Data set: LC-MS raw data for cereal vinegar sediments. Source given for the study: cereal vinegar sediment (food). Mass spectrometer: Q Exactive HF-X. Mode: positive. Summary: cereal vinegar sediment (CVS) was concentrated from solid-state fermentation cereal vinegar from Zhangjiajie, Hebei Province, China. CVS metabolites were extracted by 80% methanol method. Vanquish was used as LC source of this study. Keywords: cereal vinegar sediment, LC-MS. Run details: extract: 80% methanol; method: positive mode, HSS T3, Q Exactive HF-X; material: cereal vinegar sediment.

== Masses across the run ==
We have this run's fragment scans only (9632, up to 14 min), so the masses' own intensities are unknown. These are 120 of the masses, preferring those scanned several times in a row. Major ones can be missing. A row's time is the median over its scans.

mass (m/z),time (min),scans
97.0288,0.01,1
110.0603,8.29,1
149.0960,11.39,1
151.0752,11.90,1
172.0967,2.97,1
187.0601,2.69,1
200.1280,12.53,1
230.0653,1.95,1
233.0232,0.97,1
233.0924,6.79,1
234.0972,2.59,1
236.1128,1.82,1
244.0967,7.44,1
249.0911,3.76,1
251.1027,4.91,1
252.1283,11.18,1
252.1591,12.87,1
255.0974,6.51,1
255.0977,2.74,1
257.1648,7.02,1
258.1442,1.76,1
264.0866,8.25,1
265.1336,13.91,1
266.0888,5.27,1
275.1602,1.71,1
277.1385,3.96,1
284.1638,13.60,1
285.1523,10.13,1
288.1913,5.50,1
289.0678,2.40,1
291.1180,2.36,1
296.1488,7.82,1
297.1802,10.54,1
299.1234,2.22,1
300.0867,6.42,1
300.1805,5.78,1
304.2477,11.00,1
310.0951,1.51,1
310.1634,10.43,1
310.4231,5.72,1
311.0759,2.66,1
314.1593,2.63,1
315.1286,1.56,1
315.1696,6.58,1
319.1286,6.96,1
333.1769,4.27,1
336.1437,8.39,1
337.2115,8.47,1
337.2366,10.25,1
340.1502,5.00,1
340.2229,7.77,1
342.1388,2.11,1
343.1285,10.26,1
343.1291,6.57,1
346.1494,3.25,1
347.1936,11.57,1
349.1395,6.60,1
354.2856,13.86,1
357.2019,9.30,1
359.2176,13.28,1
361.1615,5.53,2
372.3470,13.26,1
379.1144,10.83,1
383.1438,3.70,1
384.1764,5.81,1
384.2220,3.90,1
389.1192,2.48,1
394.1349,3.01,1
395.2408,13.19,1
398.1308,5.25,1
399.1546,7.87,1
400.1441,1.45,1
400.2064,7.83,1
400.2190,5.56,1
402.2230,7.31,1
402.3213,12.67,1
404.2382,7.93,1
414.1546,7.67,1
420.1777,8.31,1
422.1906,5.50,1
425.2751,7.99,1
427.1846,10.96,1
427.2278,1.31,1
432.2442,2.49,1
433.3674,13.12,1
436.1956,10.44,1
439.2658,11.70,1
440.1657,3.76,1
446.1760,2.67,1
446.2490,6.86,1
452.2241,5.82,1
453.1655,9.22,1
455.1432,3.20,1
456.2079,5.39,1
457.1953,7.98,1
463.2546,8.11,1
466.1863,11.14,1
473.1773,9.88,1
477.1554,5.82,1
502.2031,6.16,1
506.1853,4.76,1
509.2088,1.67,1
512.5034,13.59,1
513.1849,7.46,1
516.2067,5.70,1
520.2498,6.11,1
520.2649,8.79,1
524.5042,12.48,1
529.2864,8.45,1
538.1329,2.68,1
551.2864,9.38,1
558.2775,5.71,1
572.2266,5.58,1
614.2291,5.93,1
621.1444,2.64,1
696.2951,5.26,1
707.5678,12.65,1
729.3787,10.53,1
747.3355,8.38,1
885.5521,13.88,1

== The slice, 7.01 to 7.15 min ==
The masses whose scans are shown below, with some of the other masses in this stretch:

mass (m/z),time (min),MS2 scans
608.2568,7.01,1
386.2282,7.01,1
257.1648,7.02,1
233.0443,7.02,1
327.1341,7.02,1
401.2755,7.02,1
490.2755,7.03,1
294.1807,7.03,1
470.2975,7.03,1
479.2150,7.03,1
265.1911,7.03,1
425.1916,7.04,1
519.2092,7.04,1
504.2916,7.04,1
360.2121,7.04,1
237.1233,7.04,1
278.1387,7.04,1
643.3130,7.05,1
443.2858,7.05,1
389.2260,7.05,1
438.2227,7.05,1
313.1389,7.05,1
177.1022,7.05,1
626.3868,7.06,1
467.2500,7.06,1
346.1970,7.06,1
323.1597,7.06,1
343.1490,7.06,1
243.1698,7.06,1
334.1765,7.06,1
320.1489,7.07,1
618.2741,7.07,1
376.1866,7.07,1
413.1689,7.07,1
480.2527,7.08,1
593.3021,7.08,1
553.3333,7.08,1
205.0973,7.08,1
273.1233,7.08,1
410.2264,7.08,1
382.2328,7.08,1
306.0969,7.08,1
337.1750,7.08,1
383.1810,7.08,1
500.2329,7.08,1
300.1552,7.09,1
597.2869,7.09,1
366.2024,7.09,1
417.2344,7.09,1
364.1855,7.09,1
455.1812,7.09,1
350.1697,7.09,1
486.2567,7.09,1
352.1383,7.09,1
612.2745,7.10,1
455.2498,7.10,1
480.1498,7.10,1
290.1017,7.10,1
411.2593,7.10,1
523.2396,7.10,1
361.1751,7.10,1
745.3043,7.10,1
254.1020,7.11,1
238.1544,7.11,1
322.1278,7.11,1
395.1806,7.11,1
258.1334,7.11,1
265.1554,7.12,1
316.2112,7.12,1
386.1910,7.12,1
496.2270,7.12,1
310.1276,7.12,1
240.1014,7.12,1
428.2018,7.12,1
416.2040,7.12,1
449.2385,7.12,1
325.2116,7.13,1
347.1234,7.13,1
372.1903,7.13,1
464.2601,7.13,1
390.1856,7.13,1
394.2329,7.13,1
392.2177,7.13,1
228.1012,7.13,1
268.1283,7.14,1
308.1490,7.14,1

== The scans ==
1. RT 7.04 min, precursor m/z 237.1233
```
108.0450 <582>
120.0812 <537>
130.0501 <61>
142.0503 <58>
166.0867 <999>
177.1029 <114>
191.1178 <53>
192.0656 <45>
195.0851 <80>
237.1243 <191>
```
Composition C12H17N2O3+; not identified further. Likely class: Carboxylic acids and derivatives.
Assigned peaks: 108.0450: C6H6NO+; 120.0812: C8H10N+; 130.0501: C5H8NO3+; 142.0503: C6H8NO3+ (loss of C6H9N); 166.0867: C9H12NO2+ (loss of C3H5NO); 177.1029: C10H13N2O+ (loss of C2H4O2); 191.1178: C11H15N2O+ (loss of CH2O2); 192.0656: C10H10NO3+ (loss of C2H7N); 237.1243: C12H17N2O3+ precursor

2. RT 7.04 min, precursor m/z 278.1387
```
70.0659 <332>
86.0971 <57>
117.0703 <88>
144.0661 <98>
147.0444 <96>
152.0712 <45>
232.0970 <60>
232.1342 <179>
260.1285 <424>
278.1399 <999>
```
Likely formula C15H19NO4 ([M+H]+, ion C15H20NO4+).
Assigned peaks: 70.0659: C4H8N+; 86.0971: C5H12N+; 117.0703: C9H9+; 144.0661: C6H10NO3+; 147.0444: C9H7O2+; 152.0712: C8H10NO2+; 232.0970: C13H14NO3+ (loss of C2H6O); 232.1342: C14H18NO2+ (loss of CH2O2); 260.1285: C15H18NO3+ (loss of H2O); 278.1399: C15H20NO4+ precursor

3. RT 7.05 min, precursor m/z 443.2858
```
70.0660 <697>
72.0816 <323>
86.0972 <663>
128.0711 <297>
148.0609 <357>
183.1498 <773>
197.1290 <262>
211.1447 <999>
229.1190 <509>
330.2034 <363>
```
Likely formula C21H38N4O6 ([M+H]+, ion C21H39N4O6+). Likely class: Polypeptides.
Assigned peaks: 70.0660: C4H8N+; 72.0816: C4H10N+; 86.0972: C5H12N+; 128.0711: C6H10NO2+; 148.0609: C5H10NO4+; 183.1498: C10H19N2O+; 197.1290: C10H17N2O2+; 211.1447: C11H19N2O2+; 229.1190: C10H17N2O4+; 330.2034: C15H28N3O5+

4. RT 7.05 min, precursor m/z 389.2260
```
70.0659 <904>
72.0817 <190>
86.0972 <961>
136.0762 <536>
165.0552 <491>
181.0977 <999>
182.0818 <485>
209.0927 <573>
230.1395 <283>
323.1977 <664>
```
Small ions: 136.0762 C8H10NO+, 86.0972 C5H12N+, 70.0659 C4H8N+. Formula: undetermined. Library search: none.

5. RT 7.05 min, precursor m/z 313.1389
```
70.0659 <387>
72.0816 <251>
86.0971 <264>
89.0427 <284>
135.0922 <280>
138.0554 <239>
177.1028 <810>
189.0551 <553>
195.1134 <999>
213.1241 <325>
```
Best ion formula, uncertain: C14H21N2O6+.
Assigned peaks: 70.0659: C4H8N+; 72.0816: C4H10N+; 86.0971: C5H12N+; 135.0922: C8H11N2+; 138.0554: C7H8NO2+; 177.1028: C10H13N2O+; 189.0551: C11H9O3+; 195.1134: C10H15N2O2+; 213.1241: C10H17N2O3+

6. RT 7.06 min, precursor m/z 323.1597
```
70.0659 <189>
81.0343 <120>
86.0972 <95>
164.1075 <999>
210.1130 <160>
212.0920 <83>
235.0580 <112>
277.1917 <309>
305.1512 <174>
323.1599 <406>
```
Likely formula C16H22N2O5 ([M+H]+, ion C16H23N2O5+).
Assigned peaks: 70.0659: C4H8N+; 81.0343: C5H5O+; 86.0972: C5H12N+; 164.1075: C10H14NO+; 210.1130: C11H16NO3+; 212.0920: C10H14NO4+; 305.1512: C16H21N2O4+ (loss of H2O); 323.1599: C16H23N2O5+ precursor

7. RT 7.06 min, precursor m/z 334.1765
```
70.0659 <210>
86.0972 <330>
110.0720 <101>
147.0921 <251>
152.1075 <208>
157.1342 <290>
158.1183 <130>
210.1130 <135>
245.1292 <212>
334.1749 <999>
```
Candidate ion formulas, none certain: C17H24N3O4+ 0.83. The first would be C17H23N3O4 as [M+H]+. Assuming C17H24N3O4+: peaks explained: 245.1292 C14H17N2O2+, 210.1130 C11H16NO3+, 158.1183 C8H16NO2+, 157.1342 C8H17N2O+, 152.1075 C9H14NO+, 147.0921 C9H11N2+, 110.0720 C5H8N3+, 86.0972 C5H12N+, 70.0659 C4H8N+. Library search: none.

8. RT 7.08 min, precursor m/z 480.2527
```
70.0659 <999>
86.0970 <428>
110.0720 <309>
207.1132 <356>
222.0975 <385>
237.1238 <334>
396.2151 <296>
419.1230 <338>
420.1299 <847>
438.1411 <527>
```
Small ions: 110.0720 C5H8N3+, 86.0970 C5H12N+, 70.0659 C4H8N+. Formula: undetermined. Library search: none.

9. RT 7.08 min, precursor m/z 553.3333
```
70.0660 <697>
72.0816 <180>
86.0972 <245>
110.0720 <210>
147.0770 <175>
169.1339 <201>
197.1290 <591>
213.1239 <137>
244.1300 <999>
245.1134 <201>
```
Likely formula C26H44N6O7 ([M+H]+, ion C26H45N6O7+). Likely class: Polypeptides.
Assigned peaks: 70.0660: C4H8N+; 72.0816: C4H10N+; 86.0972: C5H12N+; 110.0720: C5H8N3+; 147.0770: C5H11N2O3+; 169.1339: C9H17N2O+; 197.1290: C10H17N2O2+; 213.1239: C10H17N2O3+; 244.1300: C10H18N3O4+; 245.1134: C10H17N2O5+

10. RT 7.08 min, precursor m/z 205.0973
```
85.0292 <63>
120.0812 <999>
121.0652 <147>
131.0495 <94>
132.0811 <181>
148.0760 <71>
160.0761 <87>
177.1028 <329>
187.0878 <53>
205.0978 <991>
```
Composition C11H13N2O2+; not identified further. Likely class: Carboxylic acids and derivatives.
Assigned peaks: 85.0292: C4H5O2+; 120.0812: C8H10N+ (loss of C3H3NO2); 121.0652: C8H9O+ (loss of C3H4N2O); 131.0495: C9H7O+ (loss of C2H6N2O); 132.0811: C9H10N+ (loss of C2H3NO2); 148.0760: C9H10NO+ (loss of C2H3NO); 160.0761: C10H10NO+ (loss of CH3NO); 177.1028: C10H13N2O+ (loss of CO); 187.0878: C11H11N2O+ (loss of H2O); 205.0978: C11H13N2O2+ precursor

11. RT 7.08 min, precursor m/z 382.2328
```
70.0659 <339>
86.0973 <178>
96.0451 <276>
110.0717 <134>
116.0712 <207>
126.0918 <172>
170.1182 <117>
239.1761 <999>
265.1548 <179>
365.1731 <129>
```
Best ion formula, uncertain: C19H32N3O5+.
Assigned peaks: 70.0659: C4H8N+; 86.0973: C5H12N+; 96.0451: C5H6NO+; 110.0717: C5H8N3+; 116.0712: C5H10NO2+; 126.0918: C7H12NO+; 170.1182: C9H16NO2+; 239.1761: C13H23N2O2+

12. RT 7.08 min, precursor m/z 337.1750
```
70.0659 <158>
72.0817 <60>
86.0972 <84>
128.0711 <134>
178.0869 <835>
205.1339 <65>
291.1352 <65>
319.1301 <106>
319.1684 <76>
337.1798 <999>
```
Candidate ion formulas, none certain: C17H25N2O5+ 0.78. The first would be C17H24N2O5 as [M+H]+. Assuming C17H25N2O5+: peaks explained: 291.1352 C15H19N2O4+, 205.1339 C12H17N2O+, 178.0869 C10H12NO2+, 128.0711 C6H10NO2+, 86.0972 C5H12N+, 72.0817 C4H10N+, 70.0659 C4H8N+. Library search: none.

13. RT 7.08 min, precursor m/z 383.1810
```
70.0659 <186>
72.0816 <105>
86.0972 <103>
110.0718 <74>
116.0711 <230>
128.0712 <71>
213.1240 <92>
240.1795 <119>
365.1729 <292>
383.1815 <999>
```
Best formula C18H26N2O7 as [M+H]+; not identified further.
Assigned peaks: 70.0659: C4H8N+; 72.0816: C4H10N+; 86.0972: C5H12N+; 116.0711: C5H10NO2+; 128.0712: C6H10NO2+; 213.1240: C10H17N2O3+; 365.1729: C18H25N2O6+ (loss of H2O); 383.1815: C18H27N2O7+ precursor

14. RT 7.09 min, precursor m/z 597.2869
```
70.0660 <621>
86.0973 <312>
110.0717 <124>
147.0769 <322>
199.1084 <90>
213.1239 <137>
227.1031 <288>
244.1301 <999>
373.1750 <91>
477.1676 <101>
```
Small ions: 147.0769 C5H11N2O3+, 110.0717 C5H8N3+, 86.0973 C5H12N+, 70.0660 C4H8N+. Formula: undetermined. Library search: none.

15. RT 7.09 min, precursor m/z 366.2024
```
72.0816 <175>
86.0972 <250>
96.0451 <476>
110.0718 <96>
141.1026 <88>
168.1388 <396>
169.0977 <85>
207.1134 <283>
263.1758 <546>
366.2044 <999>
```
Best ion formula, uncertain: C18H28N3O5+. This ion alone may not settle the call.
Assigned peaks: 72.0816: C4H10N+; 86.0972: C5H12N+; 96.0451: C5H6NO+; 110.0718: C5H8N3+; 141.1026: C7H13N2O+; 168.1388: C10H18NO+; 169.0977: C8H13N2O2+; 207.1134: C11H15N2O2+; 263.1758: C15H23N2O2+; 366.2044: C18H28N3O5+ precursor

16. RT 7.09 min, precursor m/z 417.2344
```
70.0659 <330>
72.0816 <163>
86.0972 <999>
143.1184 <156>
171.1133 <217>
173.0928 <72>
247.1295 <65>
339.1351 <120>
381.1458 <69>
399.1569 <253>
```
Best ion formula, uncertain: C18H33N4O7+.
Assigned peaks: 70.0659: C4H8N+; 72.0816: C4H10N+; 86.0972: C5H12N+; 143.1184: C7H15N2O+; 171.1133: C8H15N2O2+; 173.0928: C7H13N2O3+; 247.1295: C10H19N2O5+

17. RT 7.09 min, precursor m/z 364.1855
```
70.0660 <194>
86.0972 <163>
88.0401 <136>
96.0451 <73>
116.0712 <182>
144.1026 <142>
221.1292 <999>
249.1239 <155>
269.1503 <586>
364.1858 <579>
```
Candidate ion formulas, none certain: C18H26N3O5+ 0.57. The first would be C18H25N3O5 as [M+H]+. Assuming C18H26N3O5+: assigned product ions: 269.1503 C13H21N2O4+, 249.1239 C13H17N2O3+, 221.1292 C12H17N2O2+, 144.1026 C7H14NO2+, 116.0712 C5H10NO2+, 96.0451 C5H6NO+, 88.0401 C3H6NO2+, 86.0972 C5H12N+, 70.0660 C4H8N+. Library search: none.

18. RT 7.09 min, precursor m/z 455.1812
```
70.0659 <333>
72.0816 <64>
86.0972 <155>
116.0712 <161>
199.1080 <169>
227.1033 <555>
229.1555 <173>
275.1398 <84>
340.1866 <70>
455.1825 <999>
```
Small ions: 116.0712 C5H10NO2+, 86.0972 C5H12N+, 72.0816 C4H10N+, 70.0659 C4H8N+. Formula: undetermined. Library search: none.

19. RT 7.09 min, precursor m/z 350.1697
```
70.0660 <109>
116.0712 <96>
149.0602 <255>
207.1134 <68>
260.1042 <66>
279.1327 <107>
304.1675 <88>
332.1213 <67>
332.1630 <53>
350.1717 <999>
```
Likely formula C17H23N3O5 ([M+H]+, ion C17H24N3O5+).
Assigned peaks: 70.0660: C4H8N+; 116.0712: C5H10NO2+; 149.0602: C9H9O2+; 207.1134: C11H15N2O2+; 260.1042: C13H14N3O3+ (loss of C4H10O2); 304.1675: C16H22N3O3+ (loss of CH2O2); 332.1630: C17H22N3O4+ (loss of H2O); 350.1717: C17H24N3O5+ precursor

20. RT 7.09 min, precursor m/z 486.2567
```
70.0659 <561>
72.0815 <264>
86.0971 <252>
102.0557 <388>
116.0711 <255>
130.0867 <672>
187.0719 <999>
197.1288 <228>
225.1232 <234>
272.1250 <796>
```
Small ions: 130.0867 C6H12NO2+, 116.0711 C5H10NO2+, 102.0557 C4H8NO2+, 86.0971 C5H12N+, 72.0815 C4H10N+, 70.0659 C4H8N+. Formula: undetermined. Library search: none.

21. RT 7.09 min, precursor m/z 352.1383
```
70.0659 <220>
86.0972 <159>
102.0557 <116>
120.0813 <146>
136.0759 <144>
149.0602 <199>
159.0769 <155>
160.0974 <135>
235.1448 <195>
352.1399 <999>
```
Best ion formula, uncertain: C17H22NO7+. A better scan would help confirm this.
Assigned peaks: 70.0659: C4H8N+; 86.0972: C5H12N+; 102.0557: C4H8NO2+; 120.0813: C8H10N+; 136.0759: C8H10NO+; 149.0602: C9H9O2+; 160.0974: C7H14NO3+; 352.1399: C17H22NO7+ precursor

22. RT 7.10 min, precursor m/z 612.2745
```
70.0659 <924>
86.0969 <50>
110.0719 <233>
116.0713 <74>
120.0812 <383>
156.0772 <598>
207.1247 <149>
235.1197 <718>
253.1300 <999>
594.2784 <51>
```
Likely formula C29H37N7O8 ([M+H]+, ion C29H38N7O8+).
Assigned peaks: 70.0659: C4H8N+; 86.0969: C5H12N+; 110.0719: C5H8N3+; 116.0713: C5H10NO2+; 120.0812: C8H10N+; 156.0772: C6H10N3O2+; 207.1247: C10H15N4O+; 235.1197: C11H15N4O2+

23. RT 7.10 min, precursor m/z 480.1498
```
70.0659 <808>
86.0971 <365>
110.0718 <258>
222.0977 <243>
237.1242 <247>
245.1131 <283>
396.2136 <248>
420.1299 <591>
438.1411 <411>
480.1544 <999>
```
Mass differences fit C2H2O to 438.1411, C2H4O2 to 420.1299. Small ions: 110.0718 C5H8N3+, 86.0971 C5H12N+, 70.0659 C4H8N+. Formula: undetermined. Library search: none.

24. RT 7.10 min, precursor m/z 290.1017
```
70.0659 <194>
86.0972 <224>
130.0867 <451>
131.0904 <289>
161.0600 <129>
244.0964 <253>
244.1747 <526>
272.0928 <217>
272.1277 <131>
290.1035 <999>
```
Best ion formula, uncertain: C15H16NO5+.

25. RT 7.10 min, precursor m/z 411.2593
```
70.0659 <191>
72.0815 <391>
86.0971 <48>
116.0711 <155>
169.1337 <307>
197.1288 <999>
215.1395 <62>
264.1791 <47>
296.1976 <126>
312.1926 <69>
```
Likely formula C20H34N4O5 ([M+H]+, ion C20H35N4O5+). Likely class: Polypeptides.
Assigned peaks: 70.0659: C4H8N+; 72.0815: C4H10N+; 86.0971: C5H12N+; 116.0711: C5H10NO2+; 169.1337: C9H17N2O+; 197.1288: C10H17N2O2+; 215.1395: C10H19N2O3+; 296.1976: C15H26N3O3+; 312.1926: C15H26N3O4+ (loss of C5H9NO)
Candidates for C20H34N4O5 [M+H]+, with the chance of each: CC(C)C(N)C(=O)N1CCCC1C(=O)NC(C(=O)N1CCCC1C(=O)O)C(C)C (in silico): 21%; Pro-Val-Val-Pro, CC(C)C(NC(=O)C1CCCN1)C(=O)NC(C(=O)N1CCCC1C(=O)O)C(C)C: 4%; not listed: 75%

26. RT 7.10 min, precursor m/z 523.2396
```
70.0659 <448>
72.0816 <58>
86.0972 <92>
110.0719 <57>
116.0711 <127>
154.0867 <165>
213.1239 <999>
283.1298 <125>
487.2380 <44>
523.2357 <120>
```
Small ions: 154.0867 C8H12NO2+, 116.0711 C5H10NO2+, 110.0719 C5H8N3+, 86.0972 C5H12N+, 72.0816 C4H10N+, 70.0659 C4H8N+. Candidate ion formulas, none certain: C24H35N4O9+ 0.16. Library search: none.

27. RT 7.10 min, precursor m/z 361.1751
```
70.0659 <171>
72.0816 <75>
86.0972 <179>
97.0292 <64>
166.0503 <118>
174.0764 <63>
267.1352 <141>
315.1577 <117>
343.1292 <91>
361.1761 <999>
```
Best ion formula, uncertain: C19H25N2O5+. This ion alone may not settle the call.
Assigned peaks: 70.0659: C4H8N+; 72.0816: C4H10N+; 86.0972: C5H12N+; 97.0292: C5H5O2+; 166.0503: C8H8NO3+; 174.0764: C7H12NO4+; 267.1352: C13H19N2O4+ (loss of C6H6O); 361.1761: C19H25N2O5+ precursor

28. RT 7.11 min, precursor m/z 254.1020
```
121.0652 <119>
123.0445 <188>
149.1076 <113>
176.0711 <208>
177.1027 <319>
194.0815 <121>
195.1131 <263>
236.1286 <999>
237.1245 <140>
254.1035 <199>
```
Likely formula C12H15NO5 ([M+H]+, ion C12H16NO5+). Much of the strong signal is not assigned to this ion.

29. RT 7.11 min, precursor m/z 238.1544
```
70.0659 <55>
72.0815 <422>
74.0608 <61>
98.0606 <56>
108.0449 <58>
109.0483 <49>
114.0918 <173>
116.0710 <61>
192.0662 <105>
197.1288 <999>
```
Best ion formula, uncertain: C12H20N3O2+.
Assigned peaks: 70.0659: C4H8N+; 72.0815: C4H10N+; 74.0608: C3H8NO+; 98.0606: C5H8NO+; 108.0449: C6H6NO+; 114.0918: C6H12NO+; 116.0710: C5H10NO2+; 197.1288: C10H17N2O2+ (loss of C2H3N)

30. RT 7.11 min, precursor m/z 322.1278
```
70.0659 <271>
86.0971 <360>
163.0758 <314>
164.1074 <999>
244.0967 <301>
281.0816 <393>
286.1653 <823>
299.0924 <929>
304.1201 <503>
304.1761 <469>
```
Small ions: 164.1074 C10H14NO+, 86.0971 C5H12N+, 70.0659 C4H8N+. Formula: undetermined. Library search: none.

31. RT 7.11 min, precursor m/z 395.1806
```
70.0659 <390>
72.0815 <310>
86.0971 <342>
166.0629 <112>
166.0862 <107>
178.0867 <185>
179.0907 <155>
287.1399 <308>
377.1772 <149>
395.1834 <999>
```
Small ions: 86.0971 C5H12N+, 72.0815 C4H10N+, 70.0659 C4H8N+. Formula: undetermined. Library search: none.

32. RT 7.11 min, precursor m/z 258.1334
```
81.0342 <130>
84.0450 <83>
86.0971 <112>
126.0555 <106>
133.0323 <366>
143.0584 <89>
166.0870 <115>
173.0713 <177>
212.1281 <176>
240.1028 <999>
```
Best ion formula, uncertain: C12H20NO5+.

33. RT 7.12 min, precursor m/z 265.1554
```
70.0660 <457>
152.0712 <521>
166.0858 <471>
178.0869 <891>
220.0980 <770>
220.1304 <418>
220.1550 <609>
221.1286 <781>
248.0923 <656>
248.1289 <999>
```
Best ion formula, uncertain: C14H21N2O3+. A better scan would help confirm this.
Assigned peaks: 70.0660: C4H8N+; 152.0712: C8H10NO2+; 178.0869: C10H12NO2+ (loss of C4H9NO); 220.0980: C12H14NO3+ (loss of C2H7N); 221.1286: C12H17N2O2+ (loss of C2H4O); 248.1289: C14H18NO3+ (loss of NH3)
Candidates for C14H20N2O3 [M+H]+, with the chance of each: Valylphenylalanine, CC(C)C(N)C(=O)NC(Cc1ccccc1)C(=O)O: 41%; not listed: 59%

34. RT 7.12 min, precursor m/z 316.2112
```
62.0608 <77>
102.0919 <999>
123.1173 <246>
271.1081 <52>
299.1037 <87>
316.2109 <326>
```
Likely formula C16H29NO5 ([M+H]+, ion C16H30NO5+). Likely class: Fatty Acyls.
Assigned peaks: 62.0608: C2H8NO+; 102.0919: C5H12NO+; 123.1173: C9H15+; 316.2109: C16H30NO5+ precursor
Candidates for C16H29NO5 [M+H]+, with the chance of each: COC(=O)CCC(=O)OCCN1C(C)(C)CC(O)CC1(C)C: 11%; CC1(C)CC(OC(=O)CCCC(=O)O)CC(C)(C)N1CCO (in silico): 3%; COC(=O)CCC(=O)OC1CC(C)(C)N(CCO)C(C)(C)C1 (in silico): 3%; not listed: 83%

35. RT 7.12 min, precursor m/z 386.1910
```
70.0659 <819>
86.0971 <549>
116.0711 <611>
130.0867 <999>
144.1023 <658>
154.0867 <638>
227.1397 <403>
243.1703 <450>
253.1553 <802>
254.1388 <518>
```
Likely formula C17H27N3O7 ([M+H]+, ion C17H28N3O7+).
Assigned peaks: 70.0659: C4H8N+; 86.0971: C5H12N+; 116.0711: C5H10NO2+; 130.0867: C6H12NO2+; 144.1023: C7H14NO2+; 154.0867: C8H12NO2+; 227.1397: C11H19N2O3+; 253.1553: C13H21N2O3+

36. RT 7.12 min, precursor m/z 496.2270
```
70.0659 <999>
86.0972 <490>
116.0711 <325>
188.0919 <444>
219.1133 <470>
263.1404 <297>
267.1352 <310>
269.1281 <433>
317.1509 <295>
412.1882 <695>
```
Small ions: 116.0711 C5H10NO2+, 86.0972 C5H12N+, 70.0659 C4H8N+. Formula: undetermined. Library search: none.

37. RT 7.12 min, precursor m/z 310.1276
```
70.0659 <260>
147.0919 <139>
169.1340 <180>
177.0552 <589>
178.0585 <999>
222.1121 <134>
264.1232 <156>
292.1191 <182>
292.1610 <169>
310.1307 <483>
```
Likely formula C15H19NO6 ([M+H]+, ion C15H20NO6+).

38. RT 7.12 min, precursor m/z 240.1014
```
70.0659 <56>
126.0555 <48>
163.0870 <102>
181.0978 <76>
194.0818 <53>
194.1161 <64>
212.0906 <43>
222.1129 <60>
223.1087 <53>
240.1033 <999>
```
Best ion formula, uncertain: C15H14NO2+. This ion alone may not settle the call.

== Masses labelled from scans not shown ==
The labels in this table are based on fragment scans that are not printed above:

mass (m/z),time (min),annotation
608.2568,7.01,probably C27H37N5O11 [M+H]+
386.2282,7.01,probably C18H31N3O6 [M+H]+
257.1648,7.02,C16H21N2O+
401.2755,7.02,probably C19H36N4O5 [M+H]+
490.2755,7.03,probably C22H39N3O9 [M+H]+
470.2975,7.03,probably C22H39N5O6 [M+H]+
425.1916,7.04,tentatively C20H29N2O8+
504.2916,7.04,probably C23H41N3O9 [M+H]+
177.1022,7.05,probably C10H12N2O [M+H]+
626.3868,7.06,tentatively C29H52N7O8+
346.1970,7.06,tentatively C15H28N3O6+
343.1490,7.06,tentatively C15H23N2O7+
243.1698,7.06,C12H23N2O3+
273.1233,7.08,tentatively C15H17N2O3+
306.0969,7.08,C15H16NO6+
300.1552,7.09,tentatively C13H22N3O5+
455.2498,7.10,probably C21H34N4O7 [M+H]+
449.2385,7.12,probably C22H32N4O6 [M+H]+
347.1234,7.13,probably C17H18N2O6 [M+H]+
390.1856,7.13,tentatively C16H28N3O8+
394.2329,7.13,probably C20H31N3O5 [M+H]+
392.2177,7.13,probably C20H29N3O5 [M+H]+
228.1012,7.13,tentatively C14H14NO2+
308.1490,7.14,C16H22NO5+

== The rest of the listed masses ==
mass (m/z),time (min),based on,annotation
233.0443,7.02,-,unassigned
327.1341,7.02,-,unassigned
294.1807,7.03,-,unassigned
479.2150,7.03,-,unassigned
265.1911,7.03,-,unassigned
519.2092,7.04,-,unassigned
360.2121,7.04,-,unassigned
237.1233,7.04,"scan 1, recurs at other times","C12H17N2O3+ (perhaps background, or a peak's tail)"
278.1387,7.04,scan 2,probably C15H19NO4 [M+H]+
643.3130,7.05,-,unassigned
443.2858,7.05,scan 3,probably C21H38N4O6 [M+H]+
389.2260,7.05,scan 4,unassigned
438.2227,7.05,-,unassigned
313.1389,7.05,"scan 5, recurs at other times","tentatively C14H21N2O6+ (perhaps background, or a peak's tail)"
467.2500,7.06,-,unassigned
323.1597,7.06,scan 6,probably C16H22N2O5 [M+H]+
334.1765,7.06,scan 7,unassigned
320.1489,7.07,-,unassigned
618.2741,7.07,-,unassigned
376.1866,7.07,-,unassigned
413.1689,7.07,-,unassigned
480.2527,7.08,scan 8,unassigned
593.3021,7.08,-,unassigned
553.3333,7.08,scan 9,probably C26H44N6O7 [M+H]+
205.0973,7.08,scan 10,C11H13N2O2+
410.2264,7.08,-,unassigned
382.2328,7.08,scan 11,tentatively C19H32N3O5+
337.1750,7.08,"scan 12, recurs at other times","unassigned (perhaps background, or a peak's tail)"
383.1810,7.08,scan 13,probably C18H26N2O7 [M+H]+
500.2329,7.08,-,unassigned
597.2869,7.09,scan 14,unassigned
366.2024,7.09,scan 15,tentatively C18H28N3O5+
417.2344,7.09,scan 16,tentatively C18H33N4O7+
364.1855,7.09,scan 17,unassigned
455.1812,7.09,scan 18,unassigned
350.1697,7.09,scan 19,probably C17H23N3O5 [M+H]+
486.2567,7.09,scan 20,unassigned
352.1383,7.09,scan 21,tentatively C17H22NO7+
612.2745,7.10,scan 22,probably C29H37N7O8 [M+H]+
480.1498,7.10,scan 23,unassigned
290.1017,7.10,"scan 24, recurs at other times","tentatively C15H16NO5+ (perhaps background, or a peak's tail)"
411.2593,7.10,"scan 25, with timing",probably [M+NH4]+ of the molecule that gives 394.2329 (C20H31N3O5)
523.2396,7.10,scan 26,unassigned
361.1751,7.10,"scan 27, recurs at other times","tentatively C19H25N2O5+ (perhaps background, or a peak's tail)"
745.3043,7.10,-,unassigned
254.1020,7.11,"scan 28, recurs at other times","probably C12H15NO5 [M+H]+ (the spectrum may be mixed) (perhaps background, or a peak's tail)"
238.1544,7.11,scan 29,tentatively C12H20N3O2+
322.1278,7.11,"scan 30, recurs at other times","unassigned (perhaps background, or a peak's tail)"
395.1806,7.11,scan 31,unassigned
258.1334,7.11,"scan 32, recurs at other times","tentatively C12H20NO5+ (perhaps background, or a peak's tail)"
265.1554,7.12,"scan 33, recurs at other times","tentatively C14H21N2O3+ (perhaps background, or a peak's tail)"
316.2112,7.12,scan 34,probably C16H29NO5 [M+H]+
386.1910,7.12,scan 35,probably C17H27N3O7 [M+H]+
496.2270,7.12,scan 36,unassigned
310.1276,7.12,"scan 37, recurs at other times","probably C15H19NO6 [M+H]+ (perhaps background, or a peak's tail)"
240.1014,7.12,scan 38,tentatively C15H14NO2+
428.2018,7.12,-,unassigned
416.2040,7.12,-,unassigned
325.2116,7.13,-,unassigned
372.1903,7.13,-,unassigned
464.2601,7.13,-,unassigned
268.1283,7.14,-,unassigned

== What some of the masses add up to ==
- At 7.13 min, 2 masses probably come from one molecule, C20H31N3O5: 394.2329 [M+H]+ and 411.2593 [M+NH4]+.